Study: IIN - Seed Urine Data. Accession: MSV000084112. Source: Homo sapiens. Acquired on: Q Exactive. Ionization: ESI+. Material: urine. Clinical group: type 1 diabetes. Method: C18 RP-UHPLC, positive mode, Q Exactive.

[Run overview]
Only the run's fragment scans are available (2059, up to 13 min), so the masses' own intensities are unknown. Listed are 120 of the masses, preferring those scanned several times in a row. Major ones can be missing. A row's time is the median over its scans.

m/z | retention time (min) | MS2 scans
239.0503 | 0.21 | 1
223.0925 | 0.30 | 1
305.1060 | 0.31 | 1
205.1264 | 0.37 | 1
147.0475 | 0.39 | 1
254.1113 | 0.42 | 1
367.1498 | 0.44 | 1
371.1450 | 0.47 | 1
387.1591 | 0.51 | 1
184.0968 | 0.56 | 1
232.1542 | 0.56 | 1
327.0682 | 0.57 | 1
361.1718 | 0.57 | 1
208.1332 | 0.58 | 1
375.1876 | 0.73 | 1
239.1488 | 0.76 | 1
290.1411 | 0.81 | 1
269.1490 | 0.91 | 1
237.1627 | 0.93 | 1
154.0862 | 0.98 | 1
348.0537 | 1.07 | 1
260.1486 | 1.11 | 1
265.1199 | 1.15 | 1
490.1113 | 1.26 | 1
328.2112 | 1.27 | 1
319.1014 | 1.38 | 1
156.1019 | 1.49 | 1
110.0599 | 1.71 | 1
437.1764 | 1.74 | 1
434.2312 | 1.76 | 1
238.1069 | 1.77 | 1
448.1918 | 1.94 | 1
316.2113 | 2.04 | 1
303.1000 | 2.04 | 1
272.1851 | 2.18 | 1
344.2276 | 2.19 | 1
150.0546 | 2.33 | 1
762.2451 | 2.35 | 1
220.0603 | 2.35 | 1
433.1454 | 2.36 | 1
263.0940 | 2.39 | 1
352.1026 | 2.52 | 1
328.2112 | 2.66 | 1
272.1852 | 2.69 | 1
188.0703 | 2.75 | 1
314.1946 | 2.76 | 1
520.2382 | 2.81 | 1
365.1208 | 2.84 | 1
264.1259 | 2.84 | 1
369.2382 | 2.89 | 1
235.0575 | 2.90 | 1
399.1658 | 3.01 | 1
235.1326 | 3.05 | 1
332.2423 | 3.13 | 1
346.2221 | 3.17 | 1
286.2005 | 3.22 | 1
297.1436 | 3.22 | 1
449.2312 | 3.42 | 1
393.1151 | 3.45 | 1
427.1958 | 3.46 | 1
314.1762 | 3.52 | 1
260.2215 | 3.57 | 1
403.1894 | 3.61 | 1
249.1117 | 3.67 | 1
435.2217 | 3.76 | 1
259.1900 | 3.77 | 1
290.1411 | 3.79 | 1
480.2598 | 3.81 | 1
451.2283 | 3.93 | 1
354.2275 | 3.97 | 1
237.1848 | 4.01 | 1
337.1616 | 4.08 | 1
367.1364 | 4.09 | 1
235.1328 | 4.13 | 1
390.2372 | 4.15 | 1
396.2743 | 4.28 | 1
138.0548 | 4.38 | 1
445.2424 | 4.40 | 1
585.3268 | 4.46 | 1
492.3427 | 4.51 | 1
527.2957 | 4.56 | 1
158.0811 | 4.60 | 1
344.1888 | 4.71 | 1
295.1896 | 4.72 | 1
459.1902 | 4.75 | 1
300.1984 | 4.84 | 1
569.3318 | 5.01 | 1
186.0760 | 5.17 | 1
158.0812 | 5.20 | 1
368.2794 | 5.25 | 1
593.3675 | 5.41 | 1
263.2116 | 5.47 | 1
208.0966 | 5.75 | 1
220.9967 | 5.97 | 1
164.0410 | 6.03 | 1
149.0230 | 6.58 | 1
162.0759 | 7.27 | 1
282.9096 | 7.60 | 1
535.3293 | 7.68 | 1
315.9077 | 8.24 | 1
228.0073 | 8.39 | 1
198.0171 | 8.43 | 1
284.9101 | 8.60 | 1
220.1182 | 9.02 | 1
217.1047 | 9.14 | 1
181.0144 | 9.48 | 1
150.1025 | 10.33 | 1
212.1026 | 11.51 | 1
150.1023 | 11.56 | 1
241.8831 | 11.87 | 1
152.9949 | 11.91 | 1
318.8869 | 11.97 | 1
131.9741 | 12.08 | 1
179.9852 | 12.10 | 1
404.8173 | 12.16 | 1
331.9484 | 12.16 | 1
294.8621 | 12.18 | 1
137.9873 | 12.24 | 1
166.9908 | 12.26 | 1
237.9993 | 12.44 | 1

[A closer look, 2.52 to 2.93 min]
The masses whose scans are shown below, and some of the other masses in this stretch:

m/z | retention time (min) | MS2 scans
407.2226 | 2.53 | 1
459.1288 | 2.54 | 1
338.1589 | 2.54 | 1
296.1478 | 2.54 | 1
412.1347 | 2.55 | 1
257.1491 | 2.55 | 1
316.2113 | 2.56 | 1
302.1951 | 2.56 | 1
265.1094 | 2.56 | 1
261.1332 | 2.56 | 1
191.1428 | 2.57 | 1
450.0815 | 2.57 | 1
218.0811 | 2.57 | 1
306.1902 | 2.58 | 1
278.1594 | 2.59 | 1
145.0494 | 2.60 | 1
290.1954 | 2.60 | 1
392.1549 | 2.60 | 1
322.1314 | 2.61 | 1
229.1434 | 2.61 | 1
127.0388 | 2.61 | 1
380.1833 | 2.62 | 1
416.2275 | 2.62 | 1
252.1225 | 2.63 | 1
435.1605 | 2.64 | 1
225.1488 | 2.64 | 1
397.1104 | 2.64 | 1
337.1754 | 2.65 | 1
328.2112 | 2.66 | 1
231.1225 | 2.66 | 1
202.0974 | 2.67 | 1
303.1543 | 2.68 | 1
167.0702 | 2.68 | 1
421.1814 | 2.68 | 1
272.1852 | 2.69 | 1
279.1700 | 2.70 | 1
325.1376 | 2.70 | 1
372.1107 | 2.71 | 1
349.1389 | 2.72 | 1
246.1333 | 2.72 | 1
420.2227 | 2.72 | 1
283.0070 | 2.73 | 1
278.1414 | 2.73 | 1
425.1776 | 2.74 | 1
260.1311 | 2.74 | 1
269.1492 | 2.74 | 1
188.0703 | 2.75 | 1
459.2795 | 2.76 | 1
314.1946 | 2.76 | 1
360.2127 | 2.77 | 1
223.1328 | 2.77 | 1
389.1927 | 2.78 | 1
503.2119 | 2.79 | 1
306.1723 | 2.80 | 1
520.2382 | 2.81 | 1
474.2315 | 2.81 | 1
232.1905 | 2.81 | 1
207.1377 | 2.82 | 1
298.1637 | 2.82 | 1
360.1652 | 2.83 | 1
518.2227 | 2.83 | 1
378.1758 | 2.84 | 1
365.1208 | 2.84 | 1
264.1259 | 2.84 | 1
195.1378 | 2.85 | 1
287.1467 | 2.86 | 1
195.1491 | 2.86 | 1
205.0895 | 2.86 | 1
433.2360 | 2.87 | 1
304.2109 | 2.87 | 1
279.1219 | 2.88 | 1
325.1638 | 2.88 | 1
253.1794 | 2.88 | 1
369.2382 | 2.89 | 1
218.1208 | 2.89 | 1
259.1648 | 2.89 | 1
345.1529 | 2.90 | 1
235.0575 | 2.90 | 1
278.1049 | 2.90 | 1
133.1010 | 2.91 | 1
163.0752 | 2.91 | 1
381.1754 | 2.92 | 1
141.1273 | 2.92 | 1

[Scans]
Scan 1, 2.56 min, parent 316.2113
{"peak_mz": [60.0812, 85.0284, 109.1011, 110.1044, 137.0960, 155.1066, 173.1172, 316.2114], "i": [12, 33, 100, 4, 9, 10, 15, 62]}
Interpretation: Tentatively the lipid CAR 9:1;O (C16H29NO5, [M+H]+). (p = 0.69).
Fragment ions: m/z 60.0812 C3H10N+; m/z 85.0284 C4H5O2+; m/z 109.1011 C8H13+; m/z 137.0960 C9H13O+ loss of C7H17NO4; m/z 155.1066 C9H15O2+ loss of C7H15NO3; m/z 173.1172 C9H17O3+ loss of C7H13NO2; m/z 316.2114 precursor

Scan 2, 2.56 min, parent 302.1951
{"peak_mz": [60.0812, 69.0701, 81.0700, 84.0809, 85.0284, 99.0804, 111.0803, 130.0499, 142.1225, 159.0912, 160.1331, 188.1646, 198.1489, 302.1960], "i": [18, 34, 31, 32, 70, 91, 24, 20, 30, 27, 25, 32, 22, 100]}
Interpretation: [M+H]+ of CAR 8:1;O, C15H27NO5 (rule-based lipid annotation). The places of the oxygens and of any double bond are not determined.
Fragment ions: m/z 60.0812 C3H10N+; m/z 69.0701 C5H9+; m/z 81.0700 C6H9+; m/z 84.0809 C5H10N+; m/z 85.0284 C4H5O2+; m/z 99.0804 C6H11O+; m/z 111.0803 C7H11O+ loss of C8H17NO4; m/z 130.0499 C5H8NO3+ loss of C10H20O2; m/z 142.1225 C8H16NO+ loss of C7H12O4; m/z 160.1331 C8H18NO2+ loss of C7H10O3; m/z 188.1646 C10H22NO2+ loss of C5H6O3; m/z 198.1489 C11H20NO2+ loss of C4H8O3; m/z 302.1960 precursor

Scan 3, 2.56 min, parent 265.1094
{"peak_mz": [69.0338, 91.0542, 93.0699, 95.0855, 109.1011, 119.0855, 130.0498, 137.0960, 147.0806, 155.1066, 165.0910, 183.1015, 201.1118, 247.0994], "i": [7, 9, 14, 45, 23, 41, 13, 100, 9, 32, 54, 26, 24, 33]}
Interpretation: Losses from the precursor: H2O to 247.0994. Tentative formulas, best first: C11H21O5S+, score 0.84; C14H18ClN2O+, score 0.16. The first would be C11H20O5S as [M+H]+. Under C11H21O5S+: fragments: 247.0994 C11H19O4S+, 201.1118 C10H17O4+, 183.1015 C10H15O3+, 165.0910 C10H13O2+, 155.1066 C9H15O2+, 147.0806 C10H11O+, 137.0960 C9H13O+, 119.0855 C9H11+, 109.1011 C8H13+, 95.0855 C7H11+, 93.0699 C7H9+, 91.0542 C7H7+, 69.0338 C4H5O+.

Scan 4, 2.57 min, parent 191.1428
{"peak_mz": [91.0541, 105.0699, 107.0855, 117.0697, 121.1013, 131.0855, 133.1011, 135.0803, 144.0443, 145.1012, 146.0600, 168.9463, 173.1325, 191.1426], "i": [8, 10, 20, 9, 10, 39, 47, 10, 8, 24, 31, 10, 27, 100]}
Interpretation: Losses from the precursor: H2O to 173.1325, C2H6O to 145.1012, C4H8 to 135.0803. Small ions: 173.1325 C13H17+, 145.1012 C11H13+, 133.1011 C10H13+, 131.0855 C10H11+, 121.1013 C9H13+, 117.0697 C9H9+, 107.0855 C8H11+, 105.0699 C8H9+, 91.0541 C7H7+. Often a marker: 91.0541 (benzyl or tropylium); isomers are possible.

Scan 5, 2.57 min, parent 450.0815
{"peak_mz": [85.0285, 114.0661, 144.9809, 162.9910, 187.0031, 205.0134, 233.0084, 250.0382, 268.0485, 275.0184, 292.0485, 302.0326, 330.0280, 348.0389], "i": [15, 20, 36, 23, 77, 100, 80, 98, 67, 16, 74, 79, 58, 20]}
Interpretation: Small ions: 114.0661 C4H8N3O+, 85.0285 C4H5O2+. Tentative formulas, best first: C15H20N3O11S+, score 0.15; C15H22N3O9P2+, score 0.09.

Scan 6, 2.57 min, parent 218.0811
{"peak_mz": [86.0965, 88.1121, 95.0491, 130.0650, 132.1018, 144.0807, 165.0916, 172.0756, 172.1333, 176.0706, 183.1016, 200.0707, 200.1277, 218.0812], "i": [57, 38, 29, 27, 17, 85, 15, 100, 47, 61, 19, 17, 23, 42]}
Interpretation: Composition C12H12NO3+; not identified further. (p = 0.98).
Fragment ions: m/z 95.0491 C6H7O+ loss of C6H5NO2; m/z 130.0650 C9H8N+ loss of C3H4O3; m/z 144.0807 C10H10N+ loss of C2H2O3; m/z 172.0756 C11H10NO+ loss of CH2O2; m/z 176.0706 C10H10NO2+ loss of C2H2O; m/z 200.0707 C12H10NO2+ loss of H2O; m/z 218.0812 precursor

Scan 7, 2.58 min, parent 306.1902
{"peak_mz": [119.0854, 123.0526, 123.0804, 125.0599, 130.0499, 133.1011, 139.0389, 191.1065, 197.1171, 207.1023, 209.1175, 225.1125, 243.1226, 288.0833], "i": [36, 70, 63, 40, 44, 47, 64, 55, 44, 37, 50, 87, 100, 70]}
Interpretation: Best ion formula, uncertain: C14H28NO6+. This ion alone may not settle the call. (p = 0.90).
Fragment ions: m/z 119.0854 C9H11+; m/z 123.0804 C8H11O+; m/z 125.0599 C7H9O2+; m/z 130.0499 C5H8NO3+ loss of C9H20O3; m/z 133.1011 C10H13+; m/z 139.0389 C7H7O3+; m/z 191.1065 C12H15O2+; m/z 197.1171 C11H17O3+; m/z 207.1023 C12H15O3+; m/z 209.1175 C12H17O3+; m/z 225.1125 C12H17O4+; m/z 243.1226 C12H19O5+

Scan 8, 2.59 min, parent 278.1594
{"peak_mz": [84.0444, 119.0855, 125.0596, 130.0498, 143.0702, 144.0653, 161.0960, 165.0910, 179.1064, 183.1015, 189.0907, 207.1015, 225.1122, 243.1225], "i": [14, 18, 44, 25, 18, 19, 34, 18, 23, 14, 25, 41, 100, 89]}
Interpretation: Composition C12H24NO6+; not identified further. (p = 0.99).
Fragment ions: m/z 119.0855 C9H11+; m/z 125.0596 C7H9O2+; m/z 143.0702 C7H11O3+ loss of C5H13NO3; m/z 161.0960 C11H13O+; m/z 165.0910 C10H13O2+; m/z 179.1064 C11H15O2+; m/z 183.1015 C10H15O3+; m/z 189.0907 C12H13O2+; m/z 207.1015 C12H15O3+; m/z 225.1122 C12H17O4+ loss of 2 H2O + NH3; m/z 243.1225 C12H19O5+ loss of H2O + NH3

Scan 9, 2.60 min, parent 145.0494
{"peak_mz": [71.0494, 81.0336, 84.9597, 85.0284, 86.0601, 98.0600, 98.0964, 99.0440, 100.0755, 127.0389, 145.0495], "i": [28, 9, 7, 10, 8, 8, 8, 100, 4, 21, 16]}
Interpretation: Composition C6H9O4+; not identified further. (p = 1.00).
Fragment ions: m/z 71.0494 C4H7O+ loss of C2H2O3; m/z 81.0336 C5H5O+ loss of CH2O2 + H2O; m/z 85.0284 C4H5O2+ loss of C2H4O2; m/z 99.0440 C5H7O2+ loss of CH2O2; m/z 127.0389 C6H7O3+ loss of H2O; m/z 145.0495 precursor

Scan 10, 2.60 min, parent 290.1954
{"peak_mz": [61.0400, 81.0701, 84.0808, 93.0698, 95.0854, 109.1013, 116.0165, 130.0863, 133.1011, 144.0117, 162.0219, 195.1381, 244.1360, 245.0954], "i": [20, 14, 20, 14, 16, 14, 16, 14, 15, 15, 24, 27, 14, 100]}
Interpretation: Best ion formula, uncertain: C14H28NO5+. This scan alone may not settle the call. Much of the strong signal is not assigned to this ion.

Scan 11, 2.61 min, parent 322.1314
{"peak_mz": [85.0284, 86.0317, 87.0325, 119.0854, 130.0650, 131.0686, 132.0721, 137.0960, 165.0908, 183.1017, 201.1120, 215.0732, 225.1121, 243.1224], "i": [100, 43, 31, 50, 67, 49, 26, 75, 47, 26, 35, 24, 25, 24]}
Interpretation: Likely formula C13H23NO6S ([M+H]+, ion C13H24NO6S+). (p = 0.78).
Fragment ions: m/z 85.0284 C4H5O2+; m/z 119.0854 C9H11+; m/z 130.0650 C9H8N+; m/z 137.0960 C9H13O+ loss of C4H11NO5S; m/z 165.0908 C10H13O2+; m/z 183.1017 C10H15O3+ loss of C3H9NO3S; m/z 201.1120 C10H17O4+ loss of C3H7NO2S; m/z 215.0732 C10H15O3S+ loss of C3H9NO3; m/z 225.1121 C12H17O4+; m/z 243.1224 C12H19O5+ loss of CH5NOS

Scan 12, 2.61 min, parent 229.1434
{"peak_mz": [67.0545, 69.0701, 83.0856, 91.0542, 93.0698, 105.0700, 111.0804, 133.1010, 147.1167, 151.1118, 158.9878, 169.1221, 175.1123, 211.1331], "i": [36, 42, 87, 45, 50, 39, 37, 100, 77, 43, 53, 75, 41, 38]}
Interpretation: Losses from the precursor: H2O to 211.1331, 3 H2O to 175.1123, C2H4O2 to 169.1221, C6H10O4 to 83.0856. Small ions: 151.1118 C10H15O+, 111.0804 C7H11O+, 93.0698 C7H9+, 83.0856 C6H11+, 69.0701 C5H9+, 67.0545 C5H7+.

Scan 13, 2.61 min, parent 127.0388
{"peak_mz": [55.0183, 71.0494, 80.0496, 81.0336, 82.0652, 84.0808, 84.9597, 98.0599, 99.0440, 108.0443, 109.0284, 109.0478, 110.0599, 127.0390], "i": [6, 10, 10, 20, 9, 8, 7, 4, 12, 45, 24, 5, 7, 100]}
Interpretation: Losses from the precursor: H2O to 109.0284, CO to 99.0440, CH2O2 to 81.0336. Small ions: 109.0284 C6H5O2+, 99.0440 C5H7O2+, 81.0336 C5H5O+, 71.0494 C4H7O+, 55.0183 C3H3O+.

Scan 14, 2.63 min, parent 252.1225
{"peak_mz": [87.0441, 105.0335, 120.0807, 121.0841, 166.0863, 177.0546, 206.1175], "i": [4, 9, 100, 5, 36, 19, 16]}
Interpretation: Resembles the [M+H]+ spectrum of 3-hydroxypentanoyl phenylalanine (CCC(O)CC(=O)NC(Cc1ccccc1)C(=O)O, m/z 266.1387); the precursor differs by -CH2. Formula C13H17NO4, [M+H]+. Suggests one CH2 fewer (demethylated form or lower homolog). The formula is firmer than the structure.
Fragment ions: m/z 87.0441 C4H7O2+ loss of C9H11NO2; m/z 120.0807 C8H10N+ loss of C5H8O4; m/z 166.0863 C9H12NO2+ loss of C4H6O2; m/z 206.1175 C12H16NO2+ loss of CH2O2

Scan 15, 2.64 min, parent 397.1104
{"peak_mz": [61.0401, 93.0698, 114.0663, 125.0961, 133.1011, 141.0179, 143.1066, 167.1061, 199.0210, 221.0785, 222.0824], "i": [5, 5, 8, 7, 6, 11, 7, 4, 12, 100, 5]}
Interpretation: Likely formula C16H22O10 ([M+Na]+, ion C16H22NaO10+). (p = 0.92).
Fragment ions: m/z 93.0698 C7H9+; m/z 125.0961 C8H13O+; m/z 133.1011 C10H13+; m/z 141.0179 C6H5O4+; m/z 143.1066 C8H15O2+; m/z 167.1061 C10H15O2+; m/z 199.0210 C6H8NaO6+ loss of C10H14O4; m/z 221.0785 C10H14NaO4+ loss of C6H8O6

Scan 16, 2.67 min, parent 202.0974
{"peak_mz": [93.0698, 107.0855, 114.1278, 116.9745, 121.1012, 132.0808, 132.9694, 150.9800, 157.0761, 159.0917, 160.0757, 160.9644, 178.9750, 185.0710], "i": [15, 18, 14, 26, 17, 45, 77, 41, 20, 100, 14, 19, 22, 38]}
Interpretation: Best ion formula, uncertain: C11H12N3O+. (p = 0.76).
Fragment ions: m/z 93.0698 C7H9+ loss of C4H3N3O; m/z 107.0855 C8H11+ loss of C3HN3O; m/z 132.0808 C9H10N+ loss of C2H2N2O; m/z 157.0761 C10H9N2+ loss of CH3NO; m/z 159.0917 C10H11N2+ loss of HNCO; m/z 160.0757 C10H10NO+ loss of CH2N2; m/z 185.0710 C11H9N2O+ loss of NH3

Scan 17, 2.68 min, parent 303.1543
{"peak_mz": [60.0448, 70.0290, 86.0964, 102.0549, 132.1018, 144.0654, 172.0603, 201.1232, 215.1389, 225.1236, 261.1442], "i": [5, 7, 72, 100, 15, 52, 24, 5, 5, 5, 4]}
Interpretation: Likely formula C13H22N2O6 ([M+H]+, ion C13H23N2O6+). (p = 0.90).
Fragment ions: m/z 60.0448 C2H6NO+; m/z 70.0290 C3H4NO+; m/z 86.0964 C5H12N+; m/z 102.0549 C4H8NO2+; m/z 132.1018 C6H14NO2+ loss of C7H9NO4; m/z 144.0654 C6H10NO3+ loss of C7H13NO3; m/z 172.0603 C7H10NO4+ loss of C6H13NO2; m/z 201.1232 C9H17N2O3+ loss of C4H6O3; m/z 215.1389 C10H19N2O3+ loss of C3H4O3; m/z 225.1236 C11H17N2O3+ loss of C2H6O3; m/z 261.1442 C11H21N2O5+ loss of C2H2O

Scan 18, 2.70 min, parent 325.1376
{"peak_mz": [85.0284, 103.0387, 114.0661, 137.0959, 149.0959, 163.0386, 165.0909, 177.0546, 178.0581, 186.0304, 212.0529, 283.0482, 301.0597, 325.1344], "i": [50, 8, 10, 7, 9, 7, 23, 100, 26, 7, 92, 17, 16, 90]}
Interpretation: Small ions: 149.0959 C10H13O+, 114.0661 C4H8N3O+, 103.0387 C4H7O3+, 85.0284 C4H5O2+.

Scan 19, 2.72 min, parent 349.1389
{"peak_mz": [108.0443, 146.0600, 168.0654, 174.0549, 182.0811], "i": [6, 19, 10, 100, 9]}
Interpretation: Composition C17H21N2O6+; not identified further. (p = 0.93).
Fragment ions: m/z 108.0443 C6H6NO+; m/z 146.0600 C9H8NO+; m/z 168.0654 C8H10NO3+ loss of C9H11NO3; m/z 174.0549 C10H8NO2+ loss of C7H13NO4; m/z 182.0811 C9H12NO3+ loss of C8H9NO3

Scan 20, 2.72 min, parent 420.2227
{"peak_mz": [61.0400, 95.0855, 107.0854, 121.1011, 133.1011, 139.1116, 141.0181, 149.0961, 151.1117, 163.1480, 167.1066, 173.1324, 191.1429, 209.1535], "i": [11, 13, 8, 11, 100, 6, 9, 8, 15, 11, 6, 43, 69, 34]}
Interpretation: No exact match. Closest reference: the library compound, CC(=O)CCC1=C(C)C(OC2OC(CO)C(O)C(O)C2O)C(O)CC1(C)C ([M+NH4]+ 406.2435), shifted by +13.9793 (+O -H2). Formula C19H30O9, [M+NH4]+. The scaffold is a hypothesis.
Fragment ions: m/z 95.0855 C7H11+; m/z 107.0854 C8H11+; m/z 121.1011 C9H13+; m/z 133.1011 C10H13+; m/z 149.0961 C10H13O+; m/z 151.1117 C10H15O+; m/z 163.1480 C12H19+; m/z 173.1324 C13H17+; m/z 191.1429 C13H19O+; m/z 209.1535 C13H21O2+

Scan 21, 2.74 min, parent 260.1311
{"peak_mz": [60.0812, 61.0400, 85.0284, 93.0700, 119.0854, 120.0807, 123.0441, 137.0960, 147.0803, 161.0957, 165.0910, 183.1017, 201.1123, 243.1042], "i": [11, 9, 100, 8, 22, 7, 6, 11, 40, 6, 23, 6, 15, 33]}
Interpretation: Composition C12H22NO3S+; not identified further. (p = 0.96).
Fragment ions: m/z 85.0284 C4H5O2+ loss of C8H17NOS; m/z 93.0700 C7H9+ loss of C5H13NO3S; m/z 119.0854 C9H11+; m/z 123.0441 C7H7O2+; m/z 137.0960 C9H13O+ loss of C3H9NO2S; m/z 147.0803 C10H11O+; m/z 161.0957 C11H13O+; m/z 165.0910 C10H13O2+; m/z 183.1017 C10H15O3+ loss of C2H7NS; m/z 243.1042 C12H19O3S+ loss of NH3

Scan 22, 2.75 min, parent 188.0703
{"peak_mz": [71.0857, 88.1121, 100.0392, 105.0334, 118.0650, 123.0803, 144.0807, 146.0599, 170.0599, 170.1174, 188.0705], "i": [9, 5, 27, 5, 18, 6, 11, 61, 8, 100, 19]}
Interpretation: Composition C11H10NO2+; not identified further. (p = 0.99).
Fragment ions: m/z 100.0392 C4H6NO2+ loss of C7H4; m/z 105.0334 C7H5O+ loss of C4H5NO; m/z 118.0650 C8H8N+ loss of C3H2O2; m/z 144.0807 C10H10N+ loss of CO2; m/z 146.0599 C9H8NO+ loss of C2H2O; m/z 170.0599 C11H8NO+ loss of H2O; m/z 188.0705 precursor

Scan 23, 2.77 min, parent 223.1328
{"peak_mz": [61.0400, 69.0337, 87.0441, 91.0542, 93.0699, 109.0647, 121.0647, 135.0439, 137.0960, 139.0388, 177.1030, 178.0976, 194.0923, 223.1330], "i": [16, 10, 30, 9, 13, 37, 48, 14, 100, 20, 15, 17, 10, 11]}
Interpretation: Composition C13H19O3+; not identified further. (p = 1.00).
Fragment ions: m/z 69.0337 C4H5O+ loss of C9H14O2; m/z 87.0441 C4H7O2+ loss of C9H12O; m/z 91.0542 C7H7+ loss of C6H12O3; m/z 93.0699 C7H9+ loss of C6H10O3; m/z 109.0647 C7H9O+ loss of C6H10O2; m/z 121.0647 C8H9O+ loss of C5H10O2; m/z 135.0439 C8H7O2+ loss of C5H12O; m/z 137.0960 C9H13O+ loss of C4H6O2; m/z 139.0388 C7H7O3+ loss of C6H12; m/z 223.1330 precursor

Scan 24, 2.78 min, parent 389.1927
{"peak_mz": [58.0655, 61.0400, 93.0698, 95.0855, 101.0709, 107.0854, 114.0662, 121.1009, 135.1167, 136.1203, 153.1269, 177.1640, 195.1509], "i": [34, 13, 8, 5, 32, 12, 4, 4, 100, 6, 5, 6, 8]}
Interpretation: Small ions: 135.1167 C10H15+, 107.0854 C8H11+, 101.0709 C4H9N2O+, 95.0855 C7H11+, 93.0698 C7H9+, 58.0655 C3H8N+. Tentative formulas, best first: C18H25N6O4+, score 0.15.

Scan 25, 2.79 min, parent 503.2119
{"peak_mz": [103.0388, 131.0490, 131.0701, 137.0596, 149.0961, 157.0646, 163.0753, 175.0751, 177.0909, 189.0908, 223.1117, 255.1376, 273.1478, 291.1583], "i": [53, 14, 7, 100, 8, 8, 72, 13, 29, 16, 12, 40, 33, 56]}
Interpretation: Likely formula C23H34O12 ([M+H]+, ion C23H35O12+). (p = 0.96).
Fragment ions: m/z 103.0388 C4H7O3+; m/z 131.0490 C9H7O+; m/z 131.0701 C6H11O3+; m/z 137.0596 C8H9O2+; m/z 149.0961 C10H13O+; m/z 157.0646 C11H9O+; m/z 163.0753 C10H11O2+; m/z 175.0751 C11H11O2+; m/z 177.0909 C11H13O2+; m/z 189.0908 C12H13O2+; m/z 223.1117 C16H15O+; m/z 255.1376 C17H19O2+; m/z 273.1478 C17H21O3+; m/z 291.1583 C17H23O4+

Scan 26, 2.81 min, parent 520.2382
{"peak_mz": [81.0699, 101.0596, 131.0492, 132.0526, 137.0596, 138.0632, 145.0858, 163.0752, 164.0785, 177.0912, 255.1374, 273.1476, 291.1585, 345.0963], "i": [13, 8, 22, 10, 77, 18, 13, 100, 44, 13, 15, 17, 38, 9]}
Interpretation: Comes out with scan 25, and the two masses fit one molecule, C23H34O12, as [M+H]+ there and [M+NH4]+ here. That would make the ion C23H38NO12+.
Fragment ions: m/z 81.0699 C6H9+; m/z 101.0596 C5H9O2+; m/z 131.0492 C9H7O+; m/z 137.0596 C8H9O2+; m/z 145.0858 C7H13O3+; m/z 163.0752 C10H11O2+; m/z 177.0912 C11H13O2+; m/z 255.1374 C17H19O2+; m/z 273.1476 C17H21O3+; m/z 291.1585 C17H23O4+

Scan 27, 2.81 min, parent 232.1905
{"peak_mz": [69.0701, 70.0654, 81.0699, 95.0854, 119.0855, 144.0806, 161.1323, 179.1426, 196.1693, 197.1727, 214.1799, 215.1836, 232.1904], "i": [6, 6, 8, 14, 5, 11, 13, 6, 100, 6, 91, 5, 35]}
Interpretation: Composition C12H26NO3+; not identified further. (p = 0.99).
Fragment ions: m/z 69.0701 C5H9+ loss of C7H17NO3; m/z 70.0654 C4H8N+ loss of C8H18O3; m/z 81.0699 C6H9+; m/z 95.0854 C7H11+; m/z 119.0855 C9H11+; m/z 161.1323 C12H17+; m/z 179.1426 C12H19O+ loss of 2 H2O + NH3; m/z 196.1693 C12H22NO+ loss of 2 H2O; m/z 214.1799 C12H24NO2+ loss of H2O; m/z 232.1904 precursor

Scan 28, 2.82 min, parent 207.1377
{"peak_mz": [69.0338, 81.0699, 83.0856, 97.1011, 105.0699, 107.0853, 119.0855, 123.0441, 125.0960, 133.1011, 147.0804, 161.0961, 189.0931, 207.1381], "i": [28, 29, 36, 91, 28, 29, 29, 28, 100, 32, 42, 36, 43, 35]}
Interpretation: Losses from the precursor: C2H6O to 161.0961. Small ions: 133.1011 C10H13+, 125.0960 C8H13O+, 123.0441 C7H7O2+, 119.0855 C9H11+, 107.0853 C8H11+, 105.0699 C8H9+, 97.1011 C7H13+, 83.0856 C6H11+, 81.0699 C6H9+, 69.0338 C4H5O+.

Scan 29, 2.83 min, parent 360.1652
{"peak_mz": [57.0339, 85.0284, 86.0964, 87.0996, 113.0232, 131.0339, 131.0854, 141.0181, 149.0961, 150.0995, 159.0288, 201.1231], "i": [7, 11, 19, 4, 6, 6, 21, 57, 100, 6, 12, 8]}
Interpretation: Likely formula C16H22O8 ([M+NH4]+, ion C16H26NO8+). (p = 0.96).
Fragment ions: m/z 57.0339 C3H5O+; m/z 85.0284 C4H5O2+; m/z 113.0232 C5H5O3+; m/z 131.0339 C5H7O4+; m/z 131.0854 C10H11+; m/z 141.0181 C6H5O4+; m/z 149.0961 C10H13O+; m/z 159.0288 C6H7O5+

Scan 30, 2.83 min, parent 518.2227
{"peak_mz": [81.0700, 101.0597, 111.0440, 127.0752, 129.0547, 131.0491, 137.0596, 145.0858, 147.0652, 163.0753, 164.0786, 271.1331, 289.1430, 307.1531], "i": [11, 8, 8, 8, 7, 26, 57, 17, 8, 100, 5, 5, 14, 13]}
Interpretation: Likely formula C23H32O12 ([M+NH4]+, ion C23H36NO12+). (p = 0.93).
Fragment ions: m/z 81.0700 C6H9+; m/z 101.0597 C5H9O2+; m/z 111.0440 C6H7O2+; m/z 127.0752 C7H11O2+; m/z 129.0547 C6H9O3+; m/z 131.0491 C9H7O+; m/z 137.0596 C8H9O2+; m/z 145.0858 C7H13O3+; m/z 147.0652 C6H11O4+; m/z 163.0753 C10H11O2+; m/z 271.1331 C17H19O3+; m/z 289.1430 C17H21O4+; m/z 307.1531 C17H23O5+

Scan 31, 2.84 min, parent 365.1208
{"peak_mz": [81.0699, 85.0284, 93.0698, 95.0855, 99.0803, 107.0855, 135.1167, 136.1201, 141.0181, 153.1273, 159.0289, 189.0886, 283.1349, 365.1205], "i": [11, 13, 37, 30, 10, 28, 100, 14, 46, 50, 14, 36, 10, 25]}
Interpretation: Comes out with scan 29, and the two masses fit one molecule, C16H22O8, as [M+NH4]+ there and [M+Na]+ here. That would make the ion C16H22NaO8+.
Fragment ions: m/z 81.0699 C6H9+; m/z 85.0284 C4H5O2+; m/z 93.0698 C7H9+; m/z 95.0855 C7H11+; m/z 99.0803 C6H11O+; m/z 107.0855 C8H11+; m/z 135.1167 C10H15+; m/z 141.0181 C6H5O4+; m/z 153.1273 C10H17O+; m/z 159.0289 C6H7O5+; m/z 189.0886 C10H14NaO2+ loss of C6H8O6; m/z 365.1205 precursor

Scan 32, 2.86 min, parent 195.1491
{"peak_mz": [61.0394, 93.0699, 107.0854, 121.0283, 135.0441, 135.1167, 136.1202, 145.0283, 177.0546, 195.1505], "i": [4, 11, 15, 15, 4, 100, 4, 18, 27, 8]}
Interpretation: Composition C11H19N2O+; not identified further. This ion alone may not settle the call. (p = 0.95).
Fragment ions: m/z 93.0699 C7H9+ loss of C4H10N2O; m/z 107.0854 C8H11+ loss of C3H8N2O; m/z 135.1167 C10H15+ loss of CH4N2O; m/z 195.1505 precursor

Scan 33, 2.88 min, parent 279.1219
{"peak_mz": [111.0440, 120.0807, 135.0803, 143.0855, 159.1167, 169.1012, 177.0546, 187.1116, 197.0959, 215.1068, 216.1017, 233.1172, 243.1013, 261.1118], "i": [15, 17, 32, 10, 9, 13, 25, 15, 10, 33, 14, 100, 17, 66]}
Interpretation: The ion is best explained as C15H19O5+.
Fragment ions: m/z 111.0440 C6H7O2+ loss of C9H12O3; m/z 135.0803 C9H11O+ loss of C6H8O4; m/z 143.0855 C11H11+ loss of C4H8O5; m/z 159.1167 C12H15+ loss of C3H4O5; m/z 169.1012 C13H13+ loss of C2H6O5; m/z 177.0546 C10H9O3+ loss of C5H10O2; m/z 187.1116 C13H15O+ loss of C2H4O4; m/z 197.0959 C14H13O+; m/z 215.1068 C14H15O2+ loss of CH2O2 + H2O; m/z 233.1172 C14H17O3+ loss of CH2O2; m/z 243.1013 C15H15O3+ loss of 2 H2O; m/z 261.1118 C15H17O4+ loss of H2O

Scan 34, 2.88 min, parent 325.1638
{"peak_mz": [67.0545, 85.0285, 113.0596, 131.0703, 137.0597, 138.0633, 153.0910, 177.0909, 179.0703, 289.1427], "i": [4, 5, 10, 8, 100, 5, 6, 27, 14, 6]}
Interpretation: Likely formula C17H24O6 ([M+H]+, ion C17H25O6+). (p = 0.82).
Structure candidates for C17H24O6 [M+H]+, most likely first: COc1cc(CCC(=O)CC(O)CCCCC(=O)O)ccc1O (in silico), p=18%; something else, p=82%
Fragment ions: m/z 67.0545 C5H7+; m/z 85.0285 C4H5O2+; m/z 113.0596 C6H9O2+; m/z 131.0703 C6H11O3+ loss of C11H14O3; m/z 137.0597 C8H9O2+ loss of C9H16O4; m/z 153.0910 C9H13O2+ loss of C8H12O4; m/z 177.0909 C11H13O2+ loss of C6H12O4; m/z 179.0703 C10H11O3+ loss of C7H14O3; m/z 289.1427 C17H21O4+ loss of 2 H2O

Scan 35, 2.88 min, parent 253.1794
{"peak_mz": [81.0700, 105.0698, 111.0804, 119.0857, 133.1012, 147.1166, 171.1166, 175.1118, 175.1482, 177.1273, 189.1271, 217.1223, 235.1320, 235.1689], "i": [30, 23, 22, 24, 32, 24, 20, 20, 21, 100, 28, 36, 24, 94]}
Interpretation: Likely formula C15H24O3 ([M+H]+, ion C15H25O3+). (p = 0.95).
Fragment ions: m/z 81.0700 C6H9+ loss of C9H16O3; m/z 105.0698 C8H9+ loss of C7H16O3; m/z 111.0804 C7H11O+ loss of C8H14O2; m/z 119.0857 C9H11+ loss of C6H14O3; m/z 133.1012 C10H13+ loss of C5H12O3; m/z 147.1166 C11H15+ loss of C4H10O3; m/z 171.1166 C13H15+; m/z 175.1118 C12H15O+; m/z 175.1482 C13H19+ loss of C2H6O3; m/z 177.1273 C12H17O+ loss of C3H8O2; m/z 189.1271 C13H17O+; m/z 235.1689 C15H23O2+ loss of H2O

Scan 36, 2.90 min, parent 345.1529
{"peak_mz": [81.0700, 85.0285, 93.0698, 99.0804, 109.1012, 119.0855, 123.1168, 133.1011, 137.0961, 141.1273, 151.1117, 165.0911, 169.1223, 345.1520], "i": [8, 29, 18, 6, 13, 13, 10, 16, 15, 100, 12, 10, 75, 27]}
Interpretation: Composition C16H25O8+; not identified further. (p = 0.94).
Fragment ions: m/z 81.0700 C6H9+; m/z 85.0285 C4H5O2+; m/z 93.0698 C7H9+; m/z 99.0804 C6H11O+; m/z 109.1012 C8H13+; m/z 119.0855 C9H11+; m/z 123.1168 C9H15+; m/z 133.1011 C10H13+; m/z 137.0961 C9H13O+; m/z 141.1273 C9H17O+; m/z 151.1117 C10H15O+ loss of C6H10O7; m/z 165.0911 C10H13O2+ loss of C6H12O6; m/z 169.1223 C10H17O2+ loss of C6H8O6; m/z 345.1520 precursor

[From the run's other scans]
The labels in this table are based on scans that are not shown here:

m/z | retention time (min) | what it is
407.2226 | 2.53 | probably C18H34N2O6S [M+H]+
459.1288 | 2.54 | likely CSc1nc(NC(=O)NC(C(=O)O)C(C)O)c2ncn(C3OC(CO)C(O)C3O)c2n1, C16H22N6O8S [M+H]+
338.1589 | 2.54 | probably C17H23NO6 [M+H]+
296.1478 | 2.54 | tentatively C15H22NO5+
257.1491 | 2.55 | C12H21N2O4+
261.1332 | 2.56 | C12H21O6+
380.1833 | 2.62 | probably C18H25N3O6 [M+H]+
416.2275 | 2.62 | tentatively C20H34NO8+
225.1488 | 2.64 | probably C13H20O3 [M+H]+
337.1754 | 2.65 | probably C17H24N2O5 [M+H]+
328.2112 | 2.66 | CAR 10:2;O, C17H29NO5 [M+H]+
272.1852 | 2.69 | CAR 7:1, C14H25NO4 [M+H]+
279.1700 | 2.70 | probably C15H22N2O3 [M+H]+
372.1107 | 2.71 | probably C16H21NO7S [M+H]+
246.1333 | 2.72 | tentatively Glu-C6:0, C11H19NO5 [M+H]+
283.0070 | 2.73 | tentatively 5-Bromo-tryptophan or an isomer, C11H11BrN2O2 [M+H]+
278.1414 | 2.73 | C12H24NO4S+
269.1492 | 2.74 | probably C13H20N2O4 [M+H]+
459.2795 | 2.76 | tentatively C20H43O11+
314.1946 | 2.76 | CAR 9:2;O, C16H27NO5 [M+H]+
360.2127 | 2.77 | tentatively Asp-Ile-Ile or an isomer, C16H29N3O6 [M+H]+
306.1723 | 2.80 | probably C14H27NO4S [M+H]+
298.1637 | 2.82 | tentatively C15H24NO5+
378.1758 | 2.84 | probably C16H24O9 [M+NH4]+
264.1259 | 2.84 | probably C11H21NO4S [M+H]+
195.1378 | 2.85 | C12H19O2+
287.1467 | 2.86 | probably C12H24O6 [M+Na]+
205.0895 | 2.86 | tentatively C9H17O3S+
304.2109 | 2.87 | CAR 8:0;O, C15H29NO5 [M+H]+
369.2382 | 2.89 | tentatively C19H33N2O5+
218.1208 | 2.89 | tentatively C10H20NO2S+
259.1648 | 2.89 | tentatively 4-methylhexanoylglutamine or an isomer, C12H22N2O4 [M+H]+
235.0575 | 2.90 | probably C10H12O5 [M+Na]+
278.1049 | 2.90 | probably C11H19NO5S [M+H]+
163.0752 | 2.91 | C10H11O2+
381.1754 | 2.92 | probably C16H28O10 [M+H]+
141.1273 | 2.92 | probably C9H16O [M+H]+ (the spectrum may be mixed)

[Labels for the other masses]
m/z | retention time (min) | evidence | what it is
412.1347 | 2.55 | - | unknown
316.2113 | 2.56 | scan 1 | tentatively CAR 9:1;O, C16H29NO5 [M+H]+
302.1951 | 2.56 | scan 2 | CAR 8:1;O, C15H27NO5 [M+H]+
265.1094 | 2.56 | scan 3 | unknown
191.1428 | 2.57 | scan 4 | unknown
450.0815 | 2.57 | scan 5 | unknown
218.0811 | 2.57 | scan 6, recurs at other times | C12H12NO3+ (perhaps background, or a peak's tail)
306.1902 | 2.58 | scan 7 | tentatively C14H28NO6+
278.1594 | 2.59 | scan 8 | C12H24NO6+
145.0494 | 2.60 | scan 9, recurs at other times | C6H9O4+ (perhaps background, or a peak's tail)
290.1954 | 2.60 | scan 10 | tentatively C14H28NO5+ (the spectrum may be mixed)
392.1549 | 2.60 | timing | probably [M+NH4]+ of the molecule that gives 397.1104 (C16H22O10)
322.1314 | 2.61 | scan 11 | probably C13H23NO6S [M+H]+
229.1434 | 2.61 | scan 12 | unknown
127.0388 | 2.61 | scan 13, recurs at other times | unknown (perhaps background, or a peak's tail)
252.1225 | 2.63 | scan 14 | probably C13H17NO4 [M+H]+
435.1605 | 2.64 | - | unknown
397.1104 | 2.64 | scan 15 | probably C16H22O10 [M+Na]+
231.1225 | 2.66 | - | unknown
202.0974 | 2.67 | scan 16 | tentatively C11H12N3O+
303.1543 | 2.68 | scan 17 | probably C13H22N2O6 [M+H]+
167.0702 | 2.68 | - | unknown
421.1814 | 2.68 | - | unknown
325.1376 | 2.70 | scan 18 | unknown
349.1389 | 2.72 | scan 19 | C17H21N2O6+
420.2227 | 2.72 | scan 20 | probably C19H30O9 [M+NH4]+
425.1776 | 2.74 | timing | probably [M+Na]+ of the molecule that gives 420.2227 (C19H30O9)
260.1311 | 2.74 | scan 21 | C12H22NO3S+
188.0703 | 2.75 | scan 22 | C11H10NO2+
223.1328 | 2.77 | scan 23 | C13H19O3+
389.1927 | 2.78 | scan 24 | unknown
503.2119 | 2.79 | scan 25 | probably C23H34O12 [M+H]+
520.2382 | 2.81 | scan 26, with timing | probably [M+NH4]+ of the molecule that gives 503.2119 (C23H34O12)
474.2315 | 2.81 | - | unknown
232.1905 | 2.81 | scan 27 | C12H26NO3+
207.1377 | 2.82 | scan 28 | unknown
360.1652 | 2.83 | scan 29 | probably C16H22O8 [M+NH4]+
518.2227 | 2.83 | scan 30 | probably C23H32O12 [M+NH4]+
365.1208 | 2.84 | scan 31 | tentatively C16H22NaO8+
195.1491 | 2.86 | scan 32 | probably C11H19N2O+
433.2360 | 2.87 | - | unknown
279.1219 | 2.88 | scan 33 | C15H19O5+
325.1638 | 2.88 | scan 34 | probably C17H24O6 [M+H]+
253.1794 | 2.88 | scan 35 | probably C15H24O3 [M+H]+
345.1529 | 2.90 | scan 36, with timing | probably [M+H-2H2O]+ of the molecule that gives 381.1754 (C16H28O10)
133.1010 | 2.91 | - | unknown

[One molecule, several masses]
- At 2.64 min, 2 masses probably come from one molecule, C16H22O10: 397.1104 [M+Na]+ and 392.1549 [M+NH4]+.
- At 2.72 min, 2 masses probably come from one molecule, C19H30O9: 420.2227 [M+NH4]+ and 425.1776 [M+Na]+.
- At 2.79 min, 2 masses probably come from one molecule, C23H34O12: 503.2119 [M+H]+ and 520.2382 [M+NH4]+.
- At 2.92 min, 2 masses probably come from one molecule, C16H28O10: 381.1754 [M+H]+ and 345.1529 [M+H-2H2O]+.